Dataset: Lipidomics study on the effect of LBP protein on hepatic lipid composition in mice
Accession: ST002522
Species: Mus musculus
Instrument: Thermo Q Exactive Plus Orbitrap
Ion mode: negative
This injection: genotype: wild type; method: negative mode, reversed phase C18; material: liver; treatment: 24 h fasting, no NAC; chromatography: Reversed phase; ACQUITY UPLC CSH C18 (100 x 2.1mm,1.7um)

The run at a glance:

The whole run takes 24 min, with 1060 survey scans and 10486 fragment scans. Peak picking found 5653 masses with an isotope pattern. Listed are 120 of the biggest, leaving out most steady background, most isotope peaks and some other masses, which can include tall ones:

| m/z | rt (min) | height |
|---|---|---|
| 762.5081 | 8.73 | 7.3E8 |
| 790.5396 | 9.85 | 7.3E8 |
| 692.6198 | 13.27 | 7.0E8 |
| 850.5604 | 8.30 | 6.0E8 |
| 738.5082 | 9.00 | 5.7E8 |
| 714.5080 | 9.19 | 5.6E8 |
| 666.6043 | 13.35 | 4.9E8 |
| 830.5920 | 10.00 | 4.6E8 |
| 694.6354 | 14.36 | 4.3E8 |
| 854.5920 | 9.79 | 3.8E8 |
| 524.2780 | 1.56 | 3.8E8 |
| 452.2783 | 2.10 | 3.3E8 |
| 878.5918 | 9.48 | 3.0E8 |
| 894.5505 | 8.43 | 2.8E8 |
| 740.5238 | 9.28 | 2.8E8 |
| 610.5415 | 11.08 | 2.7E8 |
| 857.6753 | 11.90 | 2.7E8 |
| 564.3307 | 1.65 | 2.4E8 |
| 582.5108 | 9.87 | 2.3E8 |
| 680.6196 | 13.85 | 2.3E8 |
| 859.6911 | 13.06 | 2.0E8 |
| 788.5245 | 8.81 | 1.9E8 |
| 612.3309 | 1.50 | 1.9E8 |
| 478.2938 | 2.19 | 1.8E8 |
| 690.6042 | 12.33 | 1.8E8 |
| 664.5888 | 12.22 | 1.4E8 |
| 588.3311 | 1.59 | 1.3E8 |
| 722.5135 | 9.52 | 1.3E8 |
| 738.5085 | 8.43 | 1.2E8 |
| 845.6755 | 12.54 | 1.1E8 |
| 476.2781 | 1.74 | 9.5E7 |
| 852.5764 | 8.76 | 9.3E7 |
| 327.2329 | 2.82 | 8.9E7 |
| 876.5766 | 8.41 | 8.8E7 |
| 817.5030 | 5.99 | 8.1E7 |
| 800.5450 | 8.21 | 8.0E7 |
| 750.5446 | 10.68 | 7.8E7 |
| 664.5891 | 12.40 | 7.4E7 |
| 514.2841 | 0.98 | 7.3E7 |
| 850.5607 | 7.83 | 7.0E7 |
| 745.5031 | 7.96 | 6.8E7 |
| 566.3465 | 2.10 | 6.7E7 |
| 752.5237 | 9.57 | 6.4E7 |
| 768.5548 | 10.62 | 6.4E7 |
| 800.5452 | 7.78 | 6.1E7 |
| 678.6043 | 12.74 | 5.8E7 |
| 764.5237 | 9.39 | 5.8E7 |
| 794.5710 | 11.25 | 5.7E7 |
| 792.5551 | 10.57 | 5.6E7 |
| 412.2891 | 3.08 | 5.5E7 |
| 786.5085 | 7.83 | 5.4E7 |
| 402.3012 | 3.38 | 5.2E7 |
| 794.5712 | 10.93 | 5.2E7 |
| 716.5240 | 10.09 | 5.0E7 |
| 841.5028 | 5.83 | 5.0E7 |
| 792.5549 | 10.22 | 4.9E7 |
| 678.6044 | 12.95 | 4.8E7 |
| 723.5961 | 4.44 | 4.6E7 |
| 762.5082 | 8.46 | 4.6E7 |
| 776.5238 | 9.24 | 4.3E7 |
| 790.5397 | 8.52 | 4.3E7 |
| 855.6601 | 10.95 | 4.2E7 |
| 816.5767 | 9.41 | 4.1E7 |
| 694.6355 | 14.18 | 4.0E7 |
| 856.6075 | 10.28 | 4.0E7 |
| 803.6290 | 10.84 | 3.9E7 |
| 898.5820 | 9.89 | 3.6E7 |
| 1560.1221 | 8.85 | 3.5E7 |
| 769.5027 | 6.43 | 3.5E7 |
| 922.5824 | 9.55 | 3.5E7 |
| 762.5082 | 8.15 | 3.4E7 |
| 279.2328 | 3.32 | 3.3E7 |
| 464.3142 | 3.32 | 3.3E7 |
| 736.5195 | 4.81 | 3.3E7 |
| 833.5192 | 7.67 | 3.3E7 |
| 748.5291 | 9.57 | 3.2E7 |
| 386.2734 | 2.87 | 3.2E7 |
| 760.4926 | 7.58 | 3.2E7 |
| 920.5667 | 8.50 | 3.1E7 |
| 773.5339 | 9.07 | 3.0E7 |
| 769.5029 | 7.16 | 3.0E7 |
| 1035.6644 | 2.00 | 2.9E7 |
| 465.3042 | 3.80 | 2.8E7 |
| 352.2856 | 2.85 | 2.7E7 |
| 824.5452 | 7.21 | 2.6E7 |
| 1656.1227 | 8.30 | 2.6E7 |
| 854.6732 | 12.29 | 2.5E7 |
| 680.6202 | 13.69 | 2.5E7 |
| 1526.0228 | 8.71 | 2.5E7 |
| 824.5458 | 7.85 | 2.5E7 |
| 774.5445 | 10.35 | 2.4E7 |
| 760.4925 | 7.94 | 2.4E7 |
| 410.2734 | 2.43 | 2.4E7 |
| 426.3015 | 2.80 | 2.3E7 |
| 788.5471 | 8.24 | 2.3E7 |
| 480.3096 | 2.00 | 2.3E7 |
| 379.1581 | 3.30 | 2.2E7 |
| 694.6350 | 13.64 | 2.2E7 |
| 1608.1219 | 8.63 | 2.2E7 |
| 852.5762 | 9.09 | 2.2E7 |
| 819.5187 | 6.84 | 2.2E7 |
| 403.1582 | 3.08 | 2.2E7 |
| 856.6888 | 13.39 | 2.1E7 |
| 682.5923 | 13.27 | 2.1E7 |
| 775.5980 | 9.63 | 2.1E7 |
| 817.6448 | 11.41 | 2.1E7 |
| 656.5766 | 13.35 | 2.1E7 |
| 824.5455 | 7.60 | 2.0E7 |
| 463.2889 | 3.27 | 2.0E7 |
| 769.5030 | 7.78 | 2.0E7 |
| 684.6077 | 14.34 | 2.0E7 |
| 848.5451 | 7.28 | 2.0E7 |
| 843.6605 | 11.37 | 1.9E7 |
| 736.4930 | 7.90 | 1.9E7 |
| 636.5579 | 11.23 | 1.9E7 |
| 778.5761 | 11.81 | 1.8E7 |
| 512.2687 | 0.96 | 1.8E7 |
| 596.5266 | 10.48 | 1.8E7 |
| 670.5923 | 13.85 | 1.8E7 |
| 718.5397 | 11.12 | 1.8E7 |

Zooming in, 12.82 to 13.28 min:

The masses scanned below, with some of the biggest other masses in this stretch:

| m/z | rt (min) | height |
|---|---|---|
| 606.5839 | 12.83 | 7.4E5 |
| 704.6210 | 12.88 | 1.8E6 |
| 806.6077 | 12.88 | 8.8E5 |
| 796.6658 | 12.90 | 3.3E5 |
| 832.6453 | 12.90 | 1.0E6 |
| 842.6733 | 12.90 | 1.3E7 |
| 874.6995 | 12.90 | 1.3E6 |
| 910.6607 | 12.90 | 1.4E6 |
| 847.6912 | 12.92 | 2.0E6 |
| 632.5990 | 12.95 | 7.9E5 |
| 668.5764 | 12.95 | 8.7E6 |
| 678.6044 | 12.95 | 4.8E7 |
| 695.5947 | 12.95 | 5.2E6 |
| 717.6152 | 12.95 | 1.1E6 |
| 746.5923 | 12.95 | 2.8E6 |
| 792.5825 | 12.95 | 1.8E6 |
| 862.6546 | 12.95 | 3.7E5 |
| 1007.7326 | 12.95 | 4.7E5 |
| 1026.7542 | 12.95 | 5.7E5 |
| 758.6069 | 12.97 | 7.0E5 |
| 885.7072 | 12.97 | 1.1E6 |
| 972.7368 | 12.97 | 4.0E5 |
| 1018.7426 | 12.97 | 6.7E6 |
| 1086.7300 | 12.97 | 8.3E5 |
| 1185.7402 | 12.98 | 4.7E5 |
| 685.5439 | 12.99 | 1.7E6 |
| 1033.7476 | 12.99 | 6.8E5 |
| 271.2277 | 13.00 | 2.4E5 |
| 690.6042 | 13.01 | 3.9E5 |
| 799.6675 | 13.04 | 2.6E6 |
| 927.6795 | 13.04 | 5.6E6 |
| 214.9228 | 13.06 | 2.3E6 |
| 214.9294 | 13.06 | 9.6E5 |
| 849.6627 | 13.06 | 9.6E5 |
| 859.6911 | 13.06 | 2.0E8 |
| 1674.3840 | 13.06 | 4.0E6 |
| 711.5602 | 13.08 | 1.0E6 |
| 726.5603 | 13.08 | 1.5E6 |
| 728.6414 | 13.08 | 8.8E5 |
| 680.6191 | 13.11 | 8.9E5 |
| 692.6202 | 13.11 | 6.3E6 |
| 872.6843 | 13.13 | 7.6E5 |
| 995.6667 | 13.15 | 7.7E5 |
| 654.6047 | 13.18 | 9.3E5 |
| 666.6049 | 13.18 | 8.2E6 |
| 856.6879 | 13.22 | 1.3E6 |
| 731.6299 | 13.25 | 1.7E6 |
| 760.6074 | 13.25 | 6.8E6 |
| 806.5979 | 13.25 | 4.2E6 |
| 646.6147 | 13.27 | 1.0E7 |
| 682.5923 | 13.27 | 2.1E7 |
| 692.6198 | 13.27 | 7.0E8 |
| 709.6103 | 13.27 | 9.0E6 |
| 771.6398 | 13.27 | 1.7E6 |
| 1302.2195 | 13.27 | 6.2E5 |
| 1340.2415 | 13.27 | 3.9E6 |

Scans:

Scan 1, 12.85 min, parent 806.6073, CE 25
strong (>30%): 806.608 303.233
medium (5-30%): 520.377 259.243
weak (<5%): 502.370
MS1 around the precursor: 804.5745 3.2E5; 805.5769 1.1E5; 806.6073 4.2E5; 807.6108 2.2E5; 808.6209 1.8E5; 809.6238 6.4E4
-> Best ion formula, uncertain: C47H85NO7P-.
Peaks:
259.243 C19H31-
303.233 C20H31O2-
520.377 C27H55NO6P-
806.608 C47H85NO7P- precursor

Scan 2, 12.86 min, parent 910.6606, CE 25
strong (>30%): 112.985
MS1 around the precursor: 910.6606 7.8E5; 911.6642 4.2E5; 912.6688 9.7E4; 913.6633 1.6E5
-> Best ion formula, uncertain: C49H93NNaO12-. This ion alone may not settle the call.
Peaks:
112.985 C2H2NaO4-

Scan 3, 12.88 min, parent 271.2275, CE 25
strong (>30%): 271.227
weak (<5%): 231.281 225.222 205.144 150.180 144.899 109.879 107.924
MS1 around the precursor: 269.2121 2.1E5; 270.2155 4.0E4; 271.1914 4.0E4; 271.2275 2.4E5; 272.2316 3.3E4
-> Composition C16H31O3-; not identified further. A better scan would help confirm this.

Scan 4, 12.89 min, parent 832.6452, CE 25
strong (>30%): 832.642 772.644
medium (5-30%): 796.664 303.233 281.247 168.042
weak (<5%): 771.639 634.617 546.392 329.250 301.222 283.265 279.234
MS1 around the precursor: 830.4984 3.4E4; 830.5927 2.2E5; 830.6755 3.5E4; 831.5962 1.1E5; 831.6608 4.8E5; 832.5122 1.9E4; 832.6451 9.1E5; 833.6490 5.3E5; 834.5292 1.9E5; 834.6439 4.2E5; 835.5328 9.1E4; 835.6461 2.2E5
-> Best ion formula, uncertain: C47H91ClNO8-. This ion alone may not settle the call.

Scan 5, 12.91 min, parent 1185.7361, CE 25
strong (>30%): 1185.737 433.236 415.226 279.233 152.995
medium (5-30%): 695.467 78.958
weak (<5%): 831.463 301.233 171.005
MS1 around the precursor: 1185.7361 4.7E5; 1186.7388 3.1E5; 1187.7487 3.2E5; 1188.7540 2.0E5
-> C63H111O16P2-; most likely C63H112O16P2 as [M-H]-. No structure assigned.
Peaks:
152.995 C3H6O5P-
279.233 C18H31O2-
415.226 C21H36O6P-
433.236 C21H38O7P-
1185.737 C63H111O16P2- precursor
Candidates for C63H112O16P2 [M-H]-, with the chance of each:
CCCCCC=CCC=CCCCCCCCC(=O)OCC(O)COP(=O)(O)OCC(O)COP(=O)(O)OCC(COC(=O)CCCCCCCC=CCC=CCCCCC)OC(=O)CCCCCCCC=CCC=CCCCCC 43%
1,2,2'-trilinoleoyl-,1'-monolysocardiolipin, CCCCCC=CCC=CCCCCCCCC(=O)OCC(COP(=O)(O)OCC(O)COP(=O)(O)OCC(CO)OC(=O)CCCCCCCC=CCC=CCCCCC)OC(=O)CCCCCCCC=CCC=CCCCCC 15%
none of these 42%

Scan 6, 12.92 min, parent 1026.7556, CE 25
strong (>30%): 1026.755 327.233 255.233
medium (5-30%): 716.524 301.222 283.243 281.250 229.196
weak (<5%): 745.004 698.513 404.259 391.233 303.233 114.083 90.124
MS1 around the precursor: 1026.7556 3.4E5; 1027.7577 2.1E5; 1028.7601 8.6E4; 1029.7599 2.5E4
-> C61H105NO9P-; most likely C61H106NO9P as [M-H]-. No structure assigned.
Peaks:
229.196 C17H25-
255.233 C16H31O2-
283.243 C21H31-
303.233 C20H31O2-
327.233 C22H31O2-
404.259 C27H34NO2-
698.513 C39H73NO7P-
1026.755 C61H105NO9P- precursor

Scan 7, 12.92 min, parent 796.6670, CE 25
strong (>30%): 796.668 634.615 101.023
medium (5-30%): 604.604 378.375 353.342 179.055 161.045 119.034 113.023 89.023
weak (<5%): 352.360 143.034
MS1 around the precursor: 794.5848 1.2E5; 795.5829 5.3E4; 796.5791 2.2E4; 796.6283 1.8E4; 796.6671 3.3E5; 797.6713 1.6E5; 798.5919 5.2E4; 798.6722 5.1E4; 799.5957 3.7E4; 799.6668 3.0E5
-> Comes out with scan 4, and the two masses fit one molecule, C47H91NO8, as [M+Cl]- there and [M-H]- here. [M-H]- of HexCer 41:1;O2, C47H91NO8.
Peaks:
101.023 C4H5O3-
113.023 C5H5O3-
119.034 C4H7O4-
143.034 C6H7O4-
161.045 C6H9O5-
179.055 C6H11O6-
353.342 C23H45O2-
604.604 C40H78NO2- loss of C7H12O6
634.615 C41H80NO3- loss of C6H10O5
796.668 C47H90NO8- precursor

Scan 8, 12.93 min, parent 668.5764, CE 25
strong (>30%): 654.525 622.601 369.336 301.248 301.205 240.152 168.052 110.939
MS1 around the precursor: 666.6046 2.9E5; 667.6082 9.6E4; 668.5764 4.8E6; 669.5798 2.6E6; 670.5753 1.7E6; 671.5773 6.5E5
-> Best ion formula, uncertain: C41H79ClNO3-. This ion alone may not settle the call.

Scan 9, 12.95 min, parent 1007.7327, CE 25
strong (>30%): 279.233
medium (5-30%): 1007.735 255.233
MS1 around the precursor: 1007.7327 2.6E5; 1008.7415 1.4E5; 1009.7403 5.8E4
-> C58H104O11P-; most likely C58H105O11P as [M-H]-. No structure assigned. Likely class: Glycerophospholipids.
Peaks:
255.233 C16H31O2-
279.233 C18H31O2-
1007.735 C58H104O11P- precursor
Candidates for C58H105O11P [M-H]-, with the chance of each:
CCCCCC=CCC=CCCCCCCCC(=O)OC(CO)COP(=O)(O)OCC(COC(=O)CCCCCCCCCCCCCCC)OC(=O)CCCCCCCC=CCC=CCCCCC 12%
CCCCCC=CCC=CCCCCCCCC(=O)OCC(COP(=O)(O)OCC(CO)OC(=O)CCCCCCCCCCCCCCC)OC(=O)CCCCCCCC=CCC=CCCCCC 11%
CCCCC=CCCCCCCCC(=O)OCC(COP(=O)(O)OCC(CO)OC(=O)CCCCCCCC=CCC=CCCCCC)OC(=O)CCCCCCCCCC=CCCCCCCCC 5%
none of these 72%

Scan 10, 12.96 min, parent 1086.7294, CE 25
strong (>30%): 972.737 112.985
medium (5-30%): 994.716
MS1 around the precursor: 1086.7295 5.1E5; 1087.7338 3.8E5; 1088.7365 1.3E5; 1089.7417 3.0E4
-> Best ion formula, uncertain: C56H105NNaO17-. This ion alone may not settle the call.
Peaks:
112.985 C2H2NaO4-
972.737 C54H102NO13- loss of C2H3NaO4

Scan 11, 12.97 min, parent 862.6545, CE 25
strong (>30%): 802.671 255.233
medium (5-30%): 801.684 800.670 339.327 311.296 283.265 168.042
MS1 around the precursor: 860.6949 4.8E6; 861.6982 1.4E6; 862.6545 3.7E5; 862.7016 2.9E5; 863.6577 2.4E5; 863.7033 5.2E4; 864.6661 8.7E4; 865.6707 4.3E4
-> Best ion formula, uncertain: C47H93NO10P-.
Peaks:
168.042 C4H11NO4P-
255.233 C16H31O2-
283.265 C18H35O2-
311.296 C20H39O2-
339.327 C22H43O2-

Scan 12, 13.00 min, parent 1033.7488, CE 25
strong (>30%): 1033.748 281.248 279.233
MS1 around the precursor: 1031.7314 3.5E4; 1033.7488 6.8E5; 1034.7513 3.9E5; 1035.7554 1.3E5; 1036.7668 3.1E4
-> C60H106O11P-; most likely C60H107O11P as [M-H]-. No structure assigned. Likely class: Glycerophospholipids.
Peaks:
279.233 C18H31O2-
281.248 C18H33O2-
1033.748 C60H106O11P- precursor

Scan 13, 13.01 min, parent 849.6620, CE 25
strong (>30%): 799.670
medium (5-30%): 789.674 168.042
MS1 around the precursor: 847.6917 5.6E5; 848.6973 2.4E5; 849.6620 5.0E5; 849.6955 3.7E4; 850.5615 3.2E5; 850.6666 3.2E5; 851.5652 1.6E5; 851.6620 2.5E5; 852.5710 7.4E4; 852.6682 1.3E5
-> Best ion formula, uncertain: C47H95ClN2O6P-.

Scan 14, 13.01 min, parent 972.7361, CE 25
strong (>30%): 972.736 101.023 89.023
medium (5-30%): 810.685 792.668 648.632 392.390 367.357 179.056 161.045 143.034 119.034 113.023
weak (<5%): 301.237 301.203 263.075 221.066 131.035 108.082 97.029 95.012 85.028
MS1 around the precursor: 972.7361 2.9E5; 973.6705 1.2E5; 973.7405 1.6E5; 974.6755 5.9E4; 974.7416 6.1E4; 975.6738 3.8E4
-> Appears at about the same time as scan 10, whose fragments include this mass, so it may be a piece broken off in the ion source. Without that clue: Composition C54H102NO13-; not identified further.

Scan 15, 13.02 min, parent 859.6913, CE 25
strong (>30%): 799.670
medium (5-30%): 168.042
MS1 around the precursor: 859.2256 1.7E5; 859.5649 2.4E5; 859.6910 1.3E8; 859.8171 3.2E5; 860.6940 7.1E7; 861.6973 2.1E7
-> Appears at about the same time as scan 13, and the two masses fit one molecule, C47H95N2O6P, as [M+Cl]- there and [M+HCOO]- here. So this ion is probably C48H96N2O8P-.
Peaks:
168.042 C4H11NO4P-
799.670 C46H92N2O6P- loss of C2H4O2

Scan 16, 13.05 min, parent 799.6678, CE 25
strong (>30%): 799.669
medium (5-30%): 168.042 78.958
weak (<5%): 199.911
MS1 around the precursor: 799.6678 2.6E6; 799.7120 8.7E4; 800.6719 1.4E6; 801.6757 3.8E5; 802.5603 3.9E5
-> Appears at about the same time as scan 15, whose fragments include this mass, so it may be a piece formed before the scan. Going by this scan only: C46H92N2O6P-; most likely C46H93N2O6P as [M-H]-. No structure assigned.
Peaks:
168.042 C4H11NO4P-
799.669 C46H92N2O6P- precursor

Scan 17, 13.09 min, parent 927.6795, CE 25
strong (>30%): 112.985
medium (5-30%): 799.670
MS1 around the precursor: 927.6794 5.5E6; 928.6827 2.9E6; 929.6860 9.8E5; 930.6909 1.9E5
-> Appears at about the same time as scan 15, and the two masses fit one molecule, C47H95N2O6P, as [M+HCOO]- there and [M+HCOO+HCOONa]- here. That would make the ion C49H97N2NaO10P-.
Peaks:
112.985 C2H2NaO4-
799.670 C46H92N2O6P- loss of C3H5NaO4

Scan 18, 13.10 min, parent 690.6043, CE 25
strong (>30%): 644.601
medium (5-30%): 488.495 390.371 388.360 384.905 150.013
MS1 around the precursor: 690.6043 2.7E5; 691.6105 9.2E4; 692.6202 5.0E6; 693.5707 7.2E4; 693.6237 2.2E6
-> Composition C43H80NO5-; not identified further.

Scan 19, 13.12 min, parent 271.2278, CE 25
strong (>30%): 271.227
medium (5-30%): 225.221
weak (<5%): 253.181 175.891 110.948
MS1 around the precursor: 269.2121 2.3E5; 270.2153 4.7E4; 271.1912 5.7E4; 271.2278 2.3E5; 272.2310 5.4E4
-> Composition C16H31O3-; not identified further.

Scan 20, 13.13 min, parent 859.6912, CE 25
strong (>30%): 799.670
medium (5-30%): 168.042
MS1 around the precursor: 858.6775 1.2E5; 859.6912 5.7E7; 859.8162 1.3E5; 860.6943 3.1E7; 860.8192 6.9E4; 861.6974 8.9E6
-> Comes out with scan 13, and together they fit one molecule, C47H95N2O6P, as [M+Cl]- there and [M+HCOO]- here. That would make the ion C48H96N2O8P-.
Peaks:
168.042 C4H11NO4P-
799.670 C46H92N2O6P- loss of C2H4O2

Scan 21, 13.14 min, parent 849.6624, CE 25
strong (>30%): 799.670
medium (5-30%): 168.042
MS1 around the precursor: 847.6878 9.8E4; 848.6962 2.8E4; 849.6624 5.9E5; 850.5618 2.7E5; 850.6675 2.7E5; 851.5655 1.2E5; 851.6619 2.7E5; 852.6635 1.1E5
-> Comes out with scan 15, and the two masses fit one molecule, C47H95N2O6P, as [M+HCOO]- there and [M+Cl]- here. So this ion is probably C47H95ClN2O6P-.

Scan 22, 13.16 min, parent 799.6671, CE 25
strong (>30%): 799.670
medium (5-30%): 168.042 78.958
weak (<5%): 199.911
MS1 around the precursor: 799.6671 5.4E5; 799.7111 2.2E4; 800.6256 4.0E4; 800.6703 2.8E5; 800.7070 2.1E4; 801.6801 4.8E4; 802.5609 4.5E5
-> Elutes with scan 15, whose fragments include this mass, so it may be a piece broken off in the ion source. Going by this scan only: C46H92N2O6P-; most likely C46H93N2O6P as [M-H]-. No structure assigned.
Peaks:
168.042 C4H11NO4P-
799.670 C46H92N2O6P- precursor

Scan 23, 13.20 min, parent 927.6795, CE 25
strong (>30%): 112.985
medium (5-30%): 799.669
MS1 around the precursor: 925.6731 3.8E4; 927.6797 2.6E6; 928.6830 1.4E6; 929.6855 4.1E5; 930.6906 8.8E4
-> Comes out with scan 15, and together they fit one molecule, C47H95N2O6P, as [M+HCOO]- there and [M+HCOO+HCOONa]- here. So this ion is probably C49H97N2NaO10P-.
Peaks:
112.985 C2H2NaO4-
799.669 C46H92N2O6P- loss of C3H5NaO4

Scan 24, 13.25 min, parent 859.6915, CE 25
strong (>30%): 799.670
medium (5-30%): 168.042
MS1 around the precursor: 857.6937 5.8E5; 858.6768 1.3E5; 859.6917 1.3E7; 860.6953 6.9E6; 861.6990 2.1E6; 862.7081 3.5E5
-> This mass peaks at the same time as that of scan 13, and together they fit one molecule, C47H95N2O6P, as [M+Cl]- there and [M+HCOO]- here. The ion is then C48H96N2O8P-.
Peaks:
168.042 C4H11NO4P-
799.670 C46H92N2O6P- loss of C2H4O2

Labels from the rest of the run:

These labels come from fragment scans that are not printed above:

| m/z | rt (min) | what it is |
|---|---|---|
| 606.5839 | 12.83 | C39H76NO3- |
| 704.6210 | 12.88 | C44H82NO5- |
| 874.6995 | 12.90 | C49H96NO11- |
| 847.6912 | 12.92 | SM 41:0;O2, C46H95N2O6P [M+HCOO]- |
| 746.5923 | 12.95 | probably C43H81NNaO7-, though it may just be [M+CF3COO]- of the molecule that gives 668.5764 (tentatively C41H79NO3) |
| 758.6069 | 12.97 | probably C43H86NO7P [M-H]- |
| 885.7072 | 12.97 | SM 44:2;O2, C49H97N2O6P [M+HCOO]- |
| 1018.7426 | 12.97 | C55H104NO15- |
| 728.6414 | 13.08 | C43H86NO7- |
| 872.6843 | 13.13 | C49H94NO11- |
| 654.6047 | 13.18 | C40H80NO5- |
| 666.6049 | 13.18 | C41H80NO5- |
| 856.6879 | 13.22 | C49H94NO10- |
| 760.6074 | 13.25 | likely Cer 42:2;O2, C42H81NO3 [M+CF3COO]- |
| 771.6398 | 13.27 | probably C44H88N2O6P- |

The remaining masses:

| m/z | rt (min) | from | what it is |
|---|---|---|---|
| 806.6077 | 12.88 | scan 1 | tentatively C47H85NO7P- |
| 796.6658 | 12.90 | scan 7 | HexCer 41:1;O2, C47H91NO8 [M-H]- |
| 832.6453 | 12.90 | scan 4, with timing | probably [M+Cl]- of the molecule that gives 796.6658 (HexCer 41:1;O2) |
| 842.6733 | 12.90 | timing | probably [M+HCOO]- of the molecule that gives 796.6658 (HexCer 41:1;O2) |
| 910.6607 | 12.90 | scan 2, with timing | tentatively C49H93NNaO12-, though it may just be [M+CF3COO]- of the molecule that gives 796.6658 (HexCer 41:1;O2) |
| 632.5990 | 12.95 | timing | probably [M-H]- of the molecule that gives 668.5764 (tentatively C41H79NO3) |
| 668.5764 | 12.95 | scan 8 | tentatively C41H79ClNO3-, which with 632.5990, 678.6044 and 695.5947 fits [M+Cl]- of C41H79NO3 |
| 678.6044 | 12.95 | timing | probably [M+HCOO]- of the molecule that gives 668.5764 (tentatively C41H79NO3) |
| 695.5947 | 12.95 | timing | probably [M+NO3]- of the molecule that gives 668.5764 (tentatively C41H79NO3) |
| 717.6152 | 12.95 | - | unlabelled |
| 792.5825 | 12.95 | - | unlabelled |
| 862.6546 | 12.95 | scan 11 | tentatively C47H93NO10P- |
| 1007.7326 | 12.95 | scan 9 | probably C58H105O11P [M-H]- |
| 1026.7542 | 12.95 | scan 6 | probably C61H106NO9P [M-H]- |
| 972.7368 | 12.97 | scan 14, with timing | C54H102NO13-, probably an in-source fragment of the molecule that gives 1086.7300 (tentatively C56H105NNaO17-) |
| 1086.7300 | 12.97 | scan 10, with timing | probably [M+HCOO+HCOONa]- of the molecule that gives 1018.7426 (C54H103NO13) |
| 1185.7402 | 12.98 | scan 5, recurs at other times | probably C63H112O16P2 [M-H]- (perhaps background, or a peak's tail) |
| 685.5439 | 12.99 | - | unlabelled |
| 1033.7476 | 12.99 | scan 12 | probably C60H107O11P [M-H]- |
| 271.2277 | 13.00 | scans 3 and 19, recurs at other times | probably C16H31O3- (perhaps background, or a peak's tail) |
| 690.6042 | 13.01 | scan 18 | probably C43H80NO5- |
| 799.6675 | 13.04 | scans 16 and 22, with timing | C46H92N2O6P-, probably an in-source fragment of the molecule that gives 859.6911 (C47H95N2O6P) |
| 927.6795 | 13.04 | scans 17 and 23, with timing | probably [M+HCOO+HCOONa]- of the molecule that gives 859.6911 (C47H95N2O6P) |
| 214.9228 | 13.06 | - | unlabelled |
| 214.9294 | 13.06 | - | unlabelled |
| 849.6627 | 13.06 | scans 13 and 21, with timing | probably [M+Cl]- of the molecule that gives 859.6911 (C47H95N2O6P) |
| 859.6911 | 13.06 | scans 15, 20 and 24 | probably C47H95N2O6P [M+HCOO]- |
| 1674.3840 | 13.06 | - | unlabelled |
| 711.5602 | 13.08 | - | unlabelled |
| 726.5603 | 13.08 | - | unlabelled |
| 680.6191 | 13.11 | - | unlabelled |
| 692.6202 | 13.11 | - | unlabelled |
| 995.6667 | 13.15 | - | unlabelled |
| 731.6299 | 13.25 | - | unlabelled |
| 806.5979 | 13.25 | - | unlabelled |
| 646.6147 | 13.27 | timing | probably [M-H]- of the molecule that gives 760.6074 (likely Cer 42:2;O2) |
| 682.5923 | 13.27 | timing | probably [M+Cl]- of the molecule that gives 760.6074 (likely Cer 42:2;O2) |
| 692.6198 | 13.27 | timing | probably [M+HCOO]- of the molecule that gives 760.6074 (likely Cer 42:2;O2) |
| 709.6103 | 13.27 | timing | probably [M+NO3]- of the molecule that gives 760.6074 (likely Cer 42:2;O2) |
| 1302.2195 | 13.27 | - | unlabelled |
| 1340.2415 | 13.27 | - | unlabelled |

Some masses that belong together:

- At 12.90 min, 3 masses probably come from one molecule, HexCer 41:1;O2 (C47H91NO8): 796.6658 [M-H]-, 842.6733 [M+HCOO]- and 832.6453 [M+Cl]-.
- At 12.95 min, 4 masses probably come from one molecule, C41H79NO3: 668.5764 [M+Cl]-, 632.5990 [M-H]-, 678.6044 [M+HCOO]- and 695.5947 [M+NO3]-.
- At 12.97 min, 2 masses probably come from one molecule, C54H103NO13: 1018.7426 [M+HCOO]- and 1086.7300 [M+HCOO+HCOONa]-.
- At 13.06 min, 4 masses probably come from one molecule, C47H95N2O6P: 859.6911 [M+HCOO]-, 849.6627 [M+Cl]-, 927.6795 [M+HCOO+HCOONa]- and 799.6675 fragment.
- At 13.25 min, 5 masses probably come from one molecule, likely Cer 42:2;O2 (C42H81NO3): 760.6074 [M+CF3COO]-, 646.6147 [M-H]-, 692.6198 [M+HCOO]-, 682.5923 [M+Cl]- and 709.6103 [M+NO3]-.